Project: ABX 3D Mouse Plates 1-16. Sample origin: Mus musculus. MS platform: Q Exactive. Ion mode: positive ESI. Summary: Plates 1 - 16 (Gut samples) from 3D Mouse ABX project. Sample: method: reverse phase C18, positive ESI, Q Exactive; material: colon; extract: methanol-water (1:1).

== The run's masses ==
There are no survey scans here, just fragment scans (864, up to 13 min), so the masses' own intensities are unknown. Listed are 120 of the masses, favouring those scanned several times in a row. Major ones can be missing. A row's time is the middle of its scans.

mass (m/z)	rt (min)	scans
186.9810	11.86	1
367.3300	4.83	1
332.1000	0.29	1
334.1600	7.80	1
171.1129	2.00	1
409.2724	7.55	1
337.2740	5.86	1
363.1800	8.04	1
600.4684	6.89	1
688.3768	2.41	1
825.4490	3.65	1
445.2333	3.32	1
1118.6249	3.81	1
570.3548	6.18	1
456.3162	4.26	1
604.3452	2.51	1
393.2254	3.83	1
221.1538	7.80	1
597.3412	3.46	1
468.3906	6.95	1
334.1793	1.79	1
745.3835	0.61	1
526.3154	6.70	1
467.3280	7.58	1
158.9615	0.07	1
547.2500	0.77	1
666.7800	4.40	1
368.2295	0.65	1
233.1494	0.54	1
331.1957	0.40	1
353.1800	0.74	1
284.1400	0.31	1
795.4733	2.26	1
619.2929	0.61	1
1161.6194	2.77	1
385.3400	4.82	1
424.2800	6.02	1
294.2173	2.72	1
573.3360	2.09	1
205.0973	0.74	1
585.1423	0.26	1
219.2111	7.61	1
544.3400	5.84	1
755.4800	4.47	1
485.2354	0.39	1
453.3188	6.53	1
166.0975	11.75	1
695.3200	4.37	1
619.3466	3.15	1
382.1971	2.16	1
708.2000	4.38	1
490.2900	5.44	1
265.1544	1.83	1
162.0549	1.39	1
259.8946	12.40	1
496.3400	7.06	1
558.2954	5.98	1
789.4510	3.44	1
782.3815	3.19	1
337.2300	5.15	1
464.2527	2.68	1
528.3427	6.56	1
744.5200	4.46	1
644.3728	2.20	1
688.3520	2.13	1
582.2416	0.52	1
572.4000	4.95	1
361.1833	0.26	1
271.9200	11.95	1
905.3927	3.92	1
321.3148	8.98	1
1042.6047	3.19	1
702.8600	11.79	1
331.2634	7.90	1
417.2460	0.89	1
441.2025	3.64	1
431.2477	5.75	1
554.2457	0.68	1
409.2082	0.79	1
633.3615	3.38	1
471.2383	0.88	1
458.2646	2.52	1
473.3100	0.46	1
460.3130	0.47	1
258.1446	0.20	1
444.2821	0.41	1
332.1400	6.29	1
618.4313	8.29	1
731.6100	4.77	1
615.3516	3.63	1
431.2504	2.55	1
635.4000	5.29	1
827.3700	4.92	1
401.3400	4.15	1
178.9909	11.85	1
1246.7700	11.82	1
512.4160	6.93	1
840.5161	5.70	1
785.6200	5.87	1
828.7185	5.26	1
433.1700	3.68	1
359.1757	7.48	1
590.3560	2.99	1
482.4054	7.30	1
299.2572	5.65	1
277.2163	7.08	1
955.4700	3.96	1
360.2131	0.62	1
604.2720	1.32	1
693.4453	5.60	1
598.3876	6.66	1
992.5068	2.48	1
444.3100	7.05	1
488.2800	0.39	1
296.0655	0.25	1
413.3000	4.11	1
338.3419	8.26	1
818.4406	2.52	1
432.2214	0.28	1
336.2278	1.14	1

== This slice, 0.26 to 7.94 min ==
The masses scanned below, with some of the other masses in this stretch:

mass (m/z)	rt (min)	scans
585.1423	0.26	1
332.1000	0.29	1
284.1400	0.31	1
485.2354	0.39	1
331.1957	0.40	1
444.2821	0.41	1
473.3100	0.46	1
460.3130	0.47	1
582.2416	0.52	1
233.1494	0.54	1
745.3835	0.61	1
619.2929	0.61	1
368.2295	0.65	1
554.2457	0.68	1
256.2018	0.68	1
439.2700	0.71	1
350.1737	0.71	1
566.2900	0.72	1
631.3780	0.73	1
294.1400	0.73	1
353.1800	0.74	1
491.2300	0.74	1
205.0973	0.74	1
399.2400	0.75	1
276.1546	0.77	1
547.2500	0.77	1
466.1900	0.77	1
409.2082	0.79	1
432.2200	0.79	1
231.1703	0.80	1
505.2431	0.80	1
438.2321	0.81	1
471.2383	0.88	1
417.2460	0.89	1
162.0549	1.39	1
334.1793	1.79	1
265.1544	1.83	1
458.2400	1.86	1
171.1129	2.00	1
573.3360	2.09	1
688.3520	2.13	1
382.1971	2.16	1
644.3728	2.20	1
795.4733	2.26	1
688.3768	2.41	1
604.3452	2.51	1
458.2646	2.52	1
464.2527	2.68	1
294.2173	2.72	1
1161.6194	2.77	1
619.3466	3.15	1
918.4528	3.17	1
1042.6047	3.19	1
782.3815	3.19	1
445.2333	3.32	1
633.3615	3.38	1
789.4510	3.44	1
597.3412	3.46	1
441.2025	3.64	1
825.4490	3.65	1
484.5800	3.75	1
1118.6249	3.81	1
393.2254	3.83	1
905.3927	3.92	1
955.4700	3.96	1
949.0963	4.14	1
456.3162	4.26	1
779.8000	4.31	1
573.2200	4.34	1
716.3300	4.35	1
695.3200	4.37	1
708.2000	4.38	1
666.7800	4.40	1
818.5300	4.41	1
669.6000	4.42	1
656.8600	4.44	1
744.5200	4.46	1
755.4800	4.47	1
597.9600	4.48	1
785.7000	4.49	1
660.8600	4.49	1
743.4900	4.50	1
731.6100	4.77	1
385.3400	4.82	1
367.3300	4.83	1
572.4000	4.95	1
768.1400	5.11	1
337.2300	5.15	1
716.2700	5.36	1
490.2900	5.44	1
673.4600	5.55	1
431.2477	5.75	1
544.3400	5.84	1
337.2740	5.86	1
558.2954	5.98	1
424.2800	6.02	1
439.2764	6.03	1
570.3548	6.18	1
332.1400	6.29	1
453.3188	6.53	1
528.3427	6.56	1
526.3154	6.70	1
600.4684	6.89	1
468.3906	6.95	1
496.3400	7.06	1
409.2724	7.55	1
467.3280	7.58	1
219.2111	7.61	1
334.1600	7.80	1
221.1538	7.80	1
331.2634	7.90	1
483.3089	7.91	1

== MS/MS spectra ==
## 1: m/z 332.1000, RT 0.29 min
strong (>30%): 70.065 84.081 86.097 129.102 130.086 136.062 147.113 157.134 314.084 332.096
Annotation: Low-mass fragments fit 147.113 C6H15N2O2+, 136.062 C5H6N5+, 130.086 C6H12NO2+, 86.097 C5H12N+, 84.081 C5H10N+. Often a marker: 136.062 (protonated adenine), 86.097 (leucine or isoleucine immonium), 84.081 (lysine or pipecolate immonium); isomers are possible.

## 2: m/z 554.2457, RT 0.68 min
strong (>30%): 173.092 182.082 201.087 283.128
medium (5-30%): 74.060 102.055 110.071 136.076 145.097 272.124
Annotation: Ion formula probably C22H37N5NaO10+. This ion alone may not settle the call. Estimated probability 0.61.

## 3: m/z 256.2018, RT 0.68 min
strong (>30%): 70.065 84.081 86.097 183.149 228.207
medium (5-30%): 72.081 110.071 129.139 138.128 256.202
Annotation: Precursor loses CO to 228.207. Fragment formulas: 228.207 C12H26N3O+, 183.149 C10H19N2O+, 84.081 C5H10N+. Ion formula probably C13H26N3O2+. Estimated probability 0.71.

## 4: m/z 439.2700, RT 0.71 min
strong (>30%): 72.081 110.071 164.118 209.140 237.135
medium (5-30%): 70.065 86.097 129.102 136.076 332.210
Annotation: Low-mass fragments fit 164.118 C9H14N3+, 110.071 C5H8N3+, 86.097 C5H12N+, 72.081 C4H10N+, 70.065 C4H8N+. Often a marker: 110.071 (histidine immonium), 86.097 (leucine or isoleucine immonium), 70.065 (proline immonium); isomers are possible. Formula candidates: C25H35N4O3+ 0.35.

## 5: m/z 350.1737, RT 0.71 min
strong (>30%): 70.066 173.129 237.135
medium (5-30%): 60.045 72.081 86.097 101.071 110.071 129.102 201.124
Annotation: Fragments: 173.129 C8H17N2O2+, 86.097 C5H12N+, 72.081 C4H10N+, 70.066 C4H8N+. Ion C14H28N3O5S+, likely [M+H]+ of C14H27N3O5S; structure open. Estimated probability 0.95. Likely class: Carboxylic acids and derivatives.

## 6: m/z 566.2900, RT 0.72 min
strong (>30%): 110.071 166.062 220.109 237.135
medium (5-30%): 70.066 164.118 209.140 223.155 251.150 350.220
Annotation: Ion formula probably C25H40N7O8+. A better scan would help confirm this. Estimated probability 0.70.

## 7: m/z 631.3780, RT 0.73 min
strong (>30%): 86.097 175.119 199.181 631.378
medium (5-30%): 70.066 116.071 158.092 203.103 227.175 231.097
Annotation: Assigned ions: 175.119 C6H15N4O2+, 86.097 C5H12N+. Ion C27H51N8O9+, likely [M+H]+ of C27H50N8O9; structure open. Estimated probability 0.86. Likely class: Polypeptides.

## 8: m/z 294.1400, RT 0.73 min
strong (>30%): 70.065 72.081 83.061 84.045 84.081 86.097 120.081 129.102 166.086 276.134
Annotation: Low-mass fragments fit 86.097 C5H12N+, 84.081 C5H10N+, 84.045 C4H6NO+, 72.081 C4H10N+, 70.065 C4H8N+. Often a marker: 86.097 (leucine or isoleucine immonium), 84.081 (lysine or pipecolate immonium), 84.045 (glutamate or glutamine fragment); isomers are possible.

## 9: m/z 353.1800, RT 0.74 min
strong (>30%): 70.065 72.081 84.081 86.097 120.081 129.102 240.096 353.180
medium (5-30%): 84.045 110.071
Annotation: Ion C14H26N4NaO5+, likely [M+Na]+ of C14H26N4O5; structure open. This ion alone may not settle the call. Estimated probability 0.84.

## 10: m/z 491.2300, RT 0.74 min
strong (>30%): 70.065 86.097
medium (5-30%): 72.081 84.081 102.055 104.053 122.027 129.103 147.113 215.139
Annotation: Ion C19H35N6O7S+, likely [M+H]+ of C19H34N6O7S; structure open. A better scan would help confirm this. Estimated probability 0.77.
Possible structures for C19H34N6O7S [M+H]+ (probability):
0.09 CSCCC(NC(=O)CNC(=O)C(N)C(C)C)C(=O)NCC(=O)NC(CCC(N)=O)C(=O)O
0.05 CSCCC(NC(=O)C(NC(=O)CN)C(C)C)C(=O)NCC(=O)NC(CCC(N)=O)C(=O)O (in silico)
0.86 other

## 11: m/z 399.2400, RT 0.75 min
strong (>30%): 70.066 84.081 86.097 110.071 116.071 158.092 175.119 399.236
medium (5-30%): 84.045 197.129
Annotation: Formula candidates: C22H31N4O3+ 0.72. If right, neutral C22H30N4O3, [M+H]+. Under C22H31N4O3+: fragments: 158.092 C6H12N3O2+, 110.071 C5H8N3+, 70.066 C4H8N+.

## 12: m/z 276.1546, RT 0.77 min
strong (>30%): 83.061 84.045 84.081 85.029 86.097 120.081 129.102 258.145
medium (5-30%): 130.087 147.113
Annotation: Precursor loses H2O to 258.145, C5H7NO3 to 147.113. Ion C11H22N3O5+, likely [M+H]+ of C11H21N3O5; structure open. A better scan would help confirm this. Estimated probability 0.79.

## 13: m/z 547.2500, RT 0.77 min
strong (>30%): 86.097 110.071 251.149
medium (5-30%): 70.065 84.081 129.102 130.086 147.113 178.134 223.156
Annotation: Fragment formulas: 110.071 C5H8N3+, 86.097 C5H12N+. Ion formula probably C25H35N6O8+. Estimated probability 0.54.

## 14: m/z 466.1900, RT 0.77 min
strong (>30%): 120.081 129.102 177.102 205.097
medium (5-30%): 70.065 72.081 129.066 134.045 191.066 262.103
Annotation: Low-mass fragments fit 129.066 C5H9N2O2+, 120.081 C8H10N+, 72.081 C4H10N+, 70.065 C4H8N+. Often a marker: 120.081 (phenylalanine immonium), 70.065 (proline immonium); isomers are possible.

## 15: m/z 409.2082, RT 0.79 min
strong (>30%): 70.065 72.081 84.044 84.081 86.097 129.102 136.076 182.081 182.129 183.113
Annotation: Ion C19H29N4O6+, likely [M+H]+ of C19H28N4O6; structure open. A better scan would help confirm this. Estimated probability 0.88.

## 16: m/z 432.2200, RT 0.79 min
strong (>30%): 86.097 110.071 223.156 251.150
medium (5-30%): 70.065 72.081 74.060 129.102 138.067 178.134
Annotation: Low-mass fragments fit 110.071 C5H8N3+, 86.097 C5H12N+, 74.060 C3H8NO+, 72.081 C4H10N+, 70.065 C4H8N+. Often a marker: 110.071 (histidine immonium), 86.097 (leucine or isoleucine immonium); isomers are possible.

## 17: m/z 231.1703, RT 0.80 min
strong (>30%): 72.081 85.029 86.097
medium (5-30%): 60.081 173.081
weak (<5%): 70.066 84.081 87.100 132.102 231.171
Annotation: Assigned product ions: 86.097 C5H12N+, 85.029 C4H5O2+. Tentatively ValylIsoleucine, CCC(C)C(NC(=O)C(N)C(C)C)C(=O)O or a related isomer (C11H22N2O3, [M+H]+). Estimated probability 0.52. Likely class: Carboxylic acids and derivatives.

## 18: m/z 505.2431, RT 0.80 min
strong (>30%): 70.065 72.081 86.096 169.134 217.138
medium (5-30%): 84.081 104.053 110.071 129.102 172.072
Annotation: Low-mass fragments fit 169.134 C9H17N2O+, 86.096 C5H12N+, 84.081 C5H10N+, 72.081 C4H10N+, 70.065 C4H8N+. Often a marker: 86.096 (leucine or isoleucine immonium), 70.065 (proline immonium); isomers are possible.

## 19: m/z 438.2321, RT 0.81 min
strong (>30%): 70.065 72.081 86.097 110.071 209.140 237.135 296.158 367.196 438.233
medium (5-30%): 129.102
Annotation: Ion formula probably C18H33N5NaO6+. A better scan would help confirm this. Estimated probability 0.71.

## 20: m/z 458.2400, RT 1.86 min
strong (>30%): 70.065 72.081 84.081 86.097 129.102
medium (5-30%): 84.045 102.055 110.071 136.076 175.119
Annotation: Low-mass fragments fit 86.097 C5H12N+, 84.081 C5H10N+, 84.045 C4H6NO+, 72.081 C4H10N+, 70.065 C4H8N+. Often a marker: 86.097 (leucine or isoleucine immonium), 84.081 (lysine or pipecolate immonium), 84.045 (glutamate or glutamine fragment); isomers are possible. Formula candidates: C23H32N5O5+ 0.24.

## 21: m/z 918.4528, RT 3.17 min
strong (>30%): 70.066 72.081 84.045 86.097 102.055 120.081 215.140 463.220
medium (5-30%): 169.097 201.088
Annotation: Low-mass fragments fit 120.081 C8H10N+, 102.055 C4H8NO2+, 86.097 C5H12N+, 72.081 C4H10N+, 70.066 C4H8N+. Often a marker: 120.081 (phenylalanine immonium), 86.097 (leucine or isoleucine immonium), 70.066 (proline immonium); isomers are possible.

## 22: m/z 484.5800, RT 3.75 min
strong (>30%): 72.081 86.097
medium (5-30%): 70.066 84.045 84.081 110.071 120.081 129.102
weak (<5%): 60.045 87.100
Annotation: Low-mass fragments fit 110.071 C5H8N3+, 86.097 C5H12N+, 84.081 C5H10N+, 72.081 C4H10N+, 70.066 C4H8N+. Often a marker: 110.071 (histidine immonium), 86.097 (leucine or isoleucine immonium), 84.081 (lysine or pipecolate immonium); isomers are possible.

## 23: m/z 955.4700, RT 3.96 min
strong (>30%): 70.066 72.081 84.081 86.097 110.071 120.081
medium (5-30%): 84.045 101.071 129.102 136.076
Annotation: Low-mass fragments fit 120.081 C8H10N+, 110.071 C5H8N3+, 86.097 C5H12N+, 72.081 C4H10N+, 70.066 C4H8N+. Often a marker: 120.081 (phenylalanine immonium), 110.071 (histidine immonium), 86.097 (leucine or isoleucine immonium); isomers are possible.

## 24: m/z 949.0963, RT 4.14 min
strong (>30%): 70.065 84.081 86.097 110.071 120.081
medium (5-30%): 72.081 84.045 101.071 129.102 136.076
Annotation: Low-mass fragments fit 120.081 C8H10N+, 110.071 C5H8N3+, 86.097 C5H12N+, 84.081 C5H10N+, 70.065 C4H8N+. Often a marker: 120.081 (phenylalanine immonium), 110.071 (histidine immonium), 86.097 (leucine or isoleucine immonium); isomers are possible.

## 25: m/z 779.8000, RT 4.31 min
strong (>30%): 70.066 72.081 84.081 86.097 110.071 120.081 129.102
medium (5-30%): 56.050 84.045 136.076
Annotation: Low-mass fragments fit 120.081 C8H10N+, 86.097 C5H12N+, 84.081 C5H10N+, 72.081 C4H10N+, 70.066 C4H8N+. Often a marker: 120.081 (phenylalanine immonium), 86.097 (leucine or isoleucine immonium), 84.081 (lysine or pipecolate immonium); isomers are possible.

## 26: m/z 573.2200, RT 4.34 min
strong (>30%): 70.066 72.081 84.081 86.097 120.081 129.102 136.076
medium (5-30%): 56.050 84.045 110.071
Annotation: Low-mass fragments fit 120.081 C8H10N+, 86.097 C5H12N+, 84.081 C5H10N+, 72.081 C4H10N+, 70.066 C4H8N+. Often a marker: 120.081 (phenylalanine immonium), 86.097 (leucine or isoleucine immonium), 84.081 (lysine or pipecolate immonium); isomers are possible.

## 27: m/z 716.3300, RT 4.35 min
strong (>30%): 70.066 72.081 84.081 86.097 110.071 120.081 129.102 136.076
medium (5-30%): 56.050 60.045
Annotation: Low-mass fragments fit 120.081 C8H10N+, 86.097 C5H12N+, 84.081 C5H10N+, 72.081 C4H10N+, 70.066 C4H8N+. Often a marker: 120.081 (phenylalanine immonium), 86.097 (leucine or isoleucine immonium), 84.081 (lysine or pipecolate immonium); isomers are possible. Formula candidates: C39H50N5O4S2+ 0.22.

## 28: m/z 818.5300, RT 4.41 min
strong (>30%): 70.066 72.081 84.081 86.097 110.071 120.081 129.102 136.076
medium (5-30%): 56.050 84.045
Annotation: Low-mass fragments fit 110.071 C5H8N3+, 86.097 C5H12N+, 84.081 C5H10N+, 72.081 C4H10N+, 70.066 C4H8N+. Often a marker: 110.071 (histidine immonium), 86.097 (leucine or isoleucine immonium), 84.081 (lysine or pipecolate immonium); isomers are possible.

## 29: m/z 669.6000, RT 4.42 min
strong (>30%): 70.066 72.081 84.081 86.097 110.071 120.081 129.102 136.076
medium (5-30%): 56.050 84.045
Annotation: Low-mass fragments fit 120.081 C8H10N+, 86.097 C5H12N+, 84.081 C5H10N+, 72.081 C4H10N+, 70.066 C4H8N+. Often a marker: 120.081 (phenylalanine immonium), 86.097 (leucine or isoleucine immonium), 84.081 (lysine or pipecolate immonium); isomers are possible.

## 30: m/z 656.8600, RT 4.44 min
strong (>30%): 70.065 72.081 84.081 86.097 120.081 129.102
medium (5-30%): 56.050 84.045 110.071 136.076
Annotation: Low-mass fragments fit 120.081 C8H10N+, 86.097 C5H12N+, 84.081 C5H10N+, 72.081 C4H10N+, 70.065 C4H8N+. Often a marker: 120.081 (phenylalanine immonium), 86.097 (leucine or isoleucine immonium), 84.081 (lysine or pipecolate immonium); isomers are possible.

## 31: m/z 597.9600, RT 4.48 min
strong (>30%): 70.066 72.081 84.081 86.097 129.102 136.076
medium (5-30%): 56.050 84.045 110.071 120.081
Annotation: Low-mass fragments fit 136.076 C8H10NO+, 86.097 C5H12N+, 84.081 C5H10N+, 72.081 C4H10N+, 70.066 C4H8N+. Often a marker: 136.076 (tyrosine immonium), 86.097 (leucine or isoleucine immonium), 84.081 (lysine or pipecolate immonium); isomers are possible.

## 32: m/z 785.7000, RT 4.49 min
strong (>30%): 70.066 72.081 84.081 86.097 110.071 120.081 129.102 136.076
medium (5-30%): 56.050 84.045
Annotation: Low-mass fragments fit 120.081 C8H10N+, 86.097 C5H12N+, 84.081 C5H10N+, 72.081 C4H10N+, 70.066 C4H8N+. Often a marker: 120.081 (phenylalanine immonium), 86.097 (leucine or isoleucine immonium), 84.081 (lysine or pipecolate immonium); isomers are possible.

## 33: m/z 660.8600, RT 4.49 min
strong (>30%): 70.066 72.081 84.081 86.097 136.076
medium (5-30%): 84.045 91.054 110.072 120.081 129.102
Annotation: Low-mass fragments fit 136.076 C8H10NO+, 86.097 C5H12N+, 84.081 C5H10N+, 72.081 C4H10N+, 70.066 C4H8N+. Often a marker: 136.076 (tyrosine immonium), 86.097 (leucine or isoleucine immonium), 84.081 (lysine or pipecolate immonium); isomers are possible.

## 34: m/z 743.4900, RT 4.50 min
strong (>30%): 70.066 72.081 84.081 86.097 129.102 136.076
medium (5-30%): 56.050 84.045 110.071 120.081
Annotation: Low-mass fragments fit 136.076 C8H10NO+, 86.097 C5H12N+, 84.081 C5H10N+, 72.081 C4H10N+, 70.066 C4H8N+. Often a marker: 136.076 (tyrosine immonium), 86.097 (leucine or isoleucine immonium), 84.081 (lysine or pipecolate immonium); isomers are possible.

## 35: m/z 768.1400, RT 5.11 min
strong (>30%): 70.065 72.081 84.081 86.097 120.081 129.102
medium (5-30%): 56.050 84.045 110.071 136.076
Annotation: Low-mass fragments fit 120.081 C8H10N+, 86.097 C5H12N+, 84.081 C5H10N+, 72.081 C4H10N+, 70.065 C4H8N+. Often a marker: 120.081 (phenylalanine immonium), 86.097 (leucine or isoleucine immonium), 84.081 (lysine or pipecolate immonium); isomers are possible.

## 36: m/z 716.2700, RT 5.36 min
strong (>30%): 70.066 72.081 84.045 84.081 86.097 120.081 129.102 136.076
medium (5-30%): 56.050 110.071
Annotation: Low-mass fragments fit 120.081 C8H10N+, 86.097 C5H12N+, 84.081 C5H10N+, 72.081 C4H10N+, 70.066 C4H8N+. Often a marker: 120.081 (phenylalanine immonium), 86.097 (leucine or isoleucine immonium), 84.081 (lysine or pipecolate immonium); isomers are possible. Formula candidates: C27H46N3O19+ 0.16.

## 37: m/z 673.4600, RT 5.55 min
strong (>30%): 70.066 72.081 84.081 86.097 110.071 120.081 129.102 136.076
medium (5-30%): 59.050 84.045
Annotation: Low-mass fragments fit 120.081 C8H10N+, 86.097 C5H12N+, 84.081 C5H10N+, 72.081 C4H10N+, 70.066 C4H8N+. Often a marker: 120.081 (phenylalanine immonium), 86.097 (leucine or isoleucine immonium), 84.081 (lysine or pipecolate immonium); isomers are possible.

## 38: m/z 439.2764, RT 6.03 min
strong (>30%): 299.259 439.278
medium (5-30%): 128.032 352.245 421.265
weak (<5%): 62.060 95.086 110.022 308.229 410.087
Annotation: Precursor loses H2O to 421.265. Fragment formulas: 299.259 C18H35O3+, 128.032 C3H7NNaO3+. Ion formula probably C21H40N2NaO6+. Estimated probability 0.73.

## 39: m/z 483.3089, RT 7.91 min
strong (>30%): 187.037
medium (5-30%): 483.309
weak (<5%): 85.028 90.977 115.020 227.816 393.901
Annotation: Ion formula probably C28H44NaO5+. This ion alone may not settle the call. Estimated probability 0.55.

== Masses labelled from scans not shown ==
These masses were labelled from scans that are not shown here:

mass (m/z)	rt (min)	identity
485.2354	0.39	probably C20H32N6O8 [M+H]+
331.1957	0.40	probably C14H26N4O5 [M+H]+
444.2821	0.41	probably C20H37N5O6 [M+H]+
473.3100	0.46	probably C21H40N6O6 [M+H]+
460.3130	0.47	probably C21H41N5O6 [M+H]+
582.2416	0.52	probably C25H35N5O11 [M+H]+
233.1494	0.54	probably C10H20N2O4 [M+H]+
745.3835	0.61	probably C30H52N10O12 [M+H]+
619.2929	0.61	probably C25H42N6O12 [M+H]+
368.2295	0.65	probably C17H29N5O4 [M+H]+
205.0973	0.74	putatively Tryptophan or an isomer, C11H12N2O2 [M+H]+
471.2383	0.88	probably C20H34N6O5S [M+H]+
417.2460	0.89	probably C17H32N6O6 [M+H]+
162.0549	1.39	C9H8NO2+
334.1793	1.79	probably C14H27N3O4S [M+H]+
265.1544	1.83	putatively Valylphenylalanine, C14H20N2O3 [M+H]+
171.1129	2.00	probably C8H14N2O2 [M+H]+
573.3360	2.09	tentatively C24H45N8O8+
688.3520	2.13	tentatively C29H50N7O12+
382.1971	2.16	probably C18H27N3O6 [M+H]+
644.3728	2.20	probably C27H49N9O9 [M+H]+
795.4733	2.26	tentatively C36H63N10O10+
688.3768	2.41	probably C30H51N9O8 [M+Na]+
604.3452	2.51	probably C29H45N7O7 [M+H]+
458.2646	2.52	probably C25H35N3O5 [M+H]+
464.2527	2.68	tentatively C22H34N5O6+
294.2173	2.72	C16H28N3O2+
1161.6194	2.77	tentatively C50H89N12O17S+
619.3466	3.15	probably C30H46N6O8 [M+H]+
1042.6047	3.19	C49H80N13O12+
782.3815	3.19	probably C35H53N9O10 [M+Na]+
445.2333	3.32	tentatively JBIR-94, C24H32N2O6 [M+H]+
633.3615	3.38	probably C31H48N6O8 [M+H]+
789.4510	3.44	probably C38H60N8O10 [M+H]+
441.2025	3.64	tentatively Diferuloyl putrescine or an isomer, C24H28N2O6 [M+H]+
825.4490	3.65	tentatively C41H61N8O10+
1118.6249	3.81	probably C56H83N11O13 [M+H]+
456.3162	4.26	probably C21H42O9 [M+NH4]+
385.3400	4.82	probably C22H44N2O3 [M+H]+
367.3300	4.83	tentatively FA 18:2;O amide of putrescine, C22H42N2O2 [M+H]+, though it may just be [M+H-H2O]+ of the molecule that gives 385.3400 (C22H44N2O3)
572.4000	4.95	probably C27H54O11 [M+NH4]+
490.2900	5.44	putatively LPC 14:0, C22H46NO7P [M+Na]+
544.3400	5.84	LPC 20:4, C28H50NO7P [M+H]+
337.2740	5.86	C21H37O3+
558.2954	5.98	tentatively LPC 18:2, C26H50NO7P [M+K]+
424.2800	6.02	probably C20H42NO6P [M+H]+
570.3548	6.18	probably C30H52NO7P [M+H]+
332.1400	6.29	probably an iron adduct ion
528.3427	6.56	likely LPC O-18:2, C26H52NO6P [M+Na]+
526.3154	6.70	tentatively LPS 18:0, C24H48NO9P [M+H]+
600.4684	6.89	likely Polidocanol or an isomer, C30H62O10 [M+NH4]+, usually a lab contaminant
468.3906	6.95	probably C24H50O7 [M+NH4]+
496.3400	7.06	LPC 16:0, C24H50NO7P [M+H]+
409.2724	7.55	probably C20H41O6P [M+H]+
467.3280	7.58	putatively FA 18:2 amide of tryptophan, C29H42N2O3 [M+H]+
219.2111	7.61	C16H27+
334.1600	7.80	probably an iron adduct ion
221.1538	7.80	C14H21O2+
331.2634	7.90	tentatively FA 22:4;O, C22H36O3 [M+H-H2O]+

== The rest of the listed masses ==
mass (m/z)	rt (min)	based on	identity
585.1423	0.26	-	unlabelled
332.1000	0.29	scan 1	unlabelled
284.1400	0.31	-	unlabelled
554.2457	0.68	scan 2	tentatively C22H37N5NaO10+
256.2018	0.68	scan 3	tentatively C13H26N3O2+
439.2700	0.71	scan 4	unlabelled
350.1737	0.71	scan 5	probably C14H27N3O5S [M+H]+
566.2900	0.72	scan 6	tentatively C25H40N7O8+
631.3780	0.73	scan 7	probably C27H50N8O9 [M+H]+
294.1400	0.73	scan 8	unlabelled
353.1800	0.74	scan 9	probably C14H26N4O5 [M+Na]+
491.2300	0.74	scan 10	probably C19H34N6O7S [M+H]+
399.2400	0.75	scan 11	unlabelled
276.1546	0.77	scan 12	probably C11H21N3O5 [M+H]+
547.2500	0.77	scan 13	tentatively C25H35N6O8+
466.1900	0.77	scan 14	unlabelled
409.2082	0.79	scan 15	probably C19H28N4O6 [M+H]+
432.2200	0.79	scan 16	unlabelled
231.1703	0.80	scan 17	tentatively ValylIsoleucine or an isomer, C11H22N2O3 [M+H]+
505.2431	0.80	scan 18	unlabelled
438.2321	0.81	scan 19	tentatively C18H33N5NaO6+
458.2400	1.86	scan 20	unlabelled
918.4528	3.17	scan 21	unlabelled
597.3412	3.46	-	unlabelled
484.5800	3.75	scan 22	unlabelled
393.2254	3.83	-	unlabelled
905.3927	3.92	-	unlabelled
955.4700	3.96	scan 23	unlabelled
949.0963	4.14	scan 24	unlabelled
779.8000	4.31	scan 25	unlabelled
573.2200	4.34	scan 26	unlabelled
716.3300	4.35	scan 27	unlabelled
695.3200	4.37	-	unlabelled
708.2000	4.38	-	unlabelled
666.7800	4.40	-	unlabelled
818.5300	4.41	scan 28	unlabelled
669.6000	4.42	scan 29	unlabelled
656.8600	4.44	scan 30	unlabelled
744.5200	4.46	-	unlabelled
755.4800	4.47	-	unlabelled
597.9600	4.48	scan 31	unlabelled
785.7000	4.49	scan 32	unlabelled
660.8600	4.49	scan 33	unlabelled
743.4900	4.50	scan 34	unlabelled
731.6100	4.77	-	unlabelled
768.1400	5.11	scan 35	unlabelled
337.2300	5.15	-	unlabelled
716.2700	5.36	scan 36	unlabelled
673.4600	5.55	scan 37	unlabelled
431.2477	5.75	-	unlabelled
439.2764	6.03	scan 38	tentatively C21H40N2NaO6+
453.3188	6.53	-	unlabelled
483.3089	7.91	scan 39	tentatively C28H44NaO5+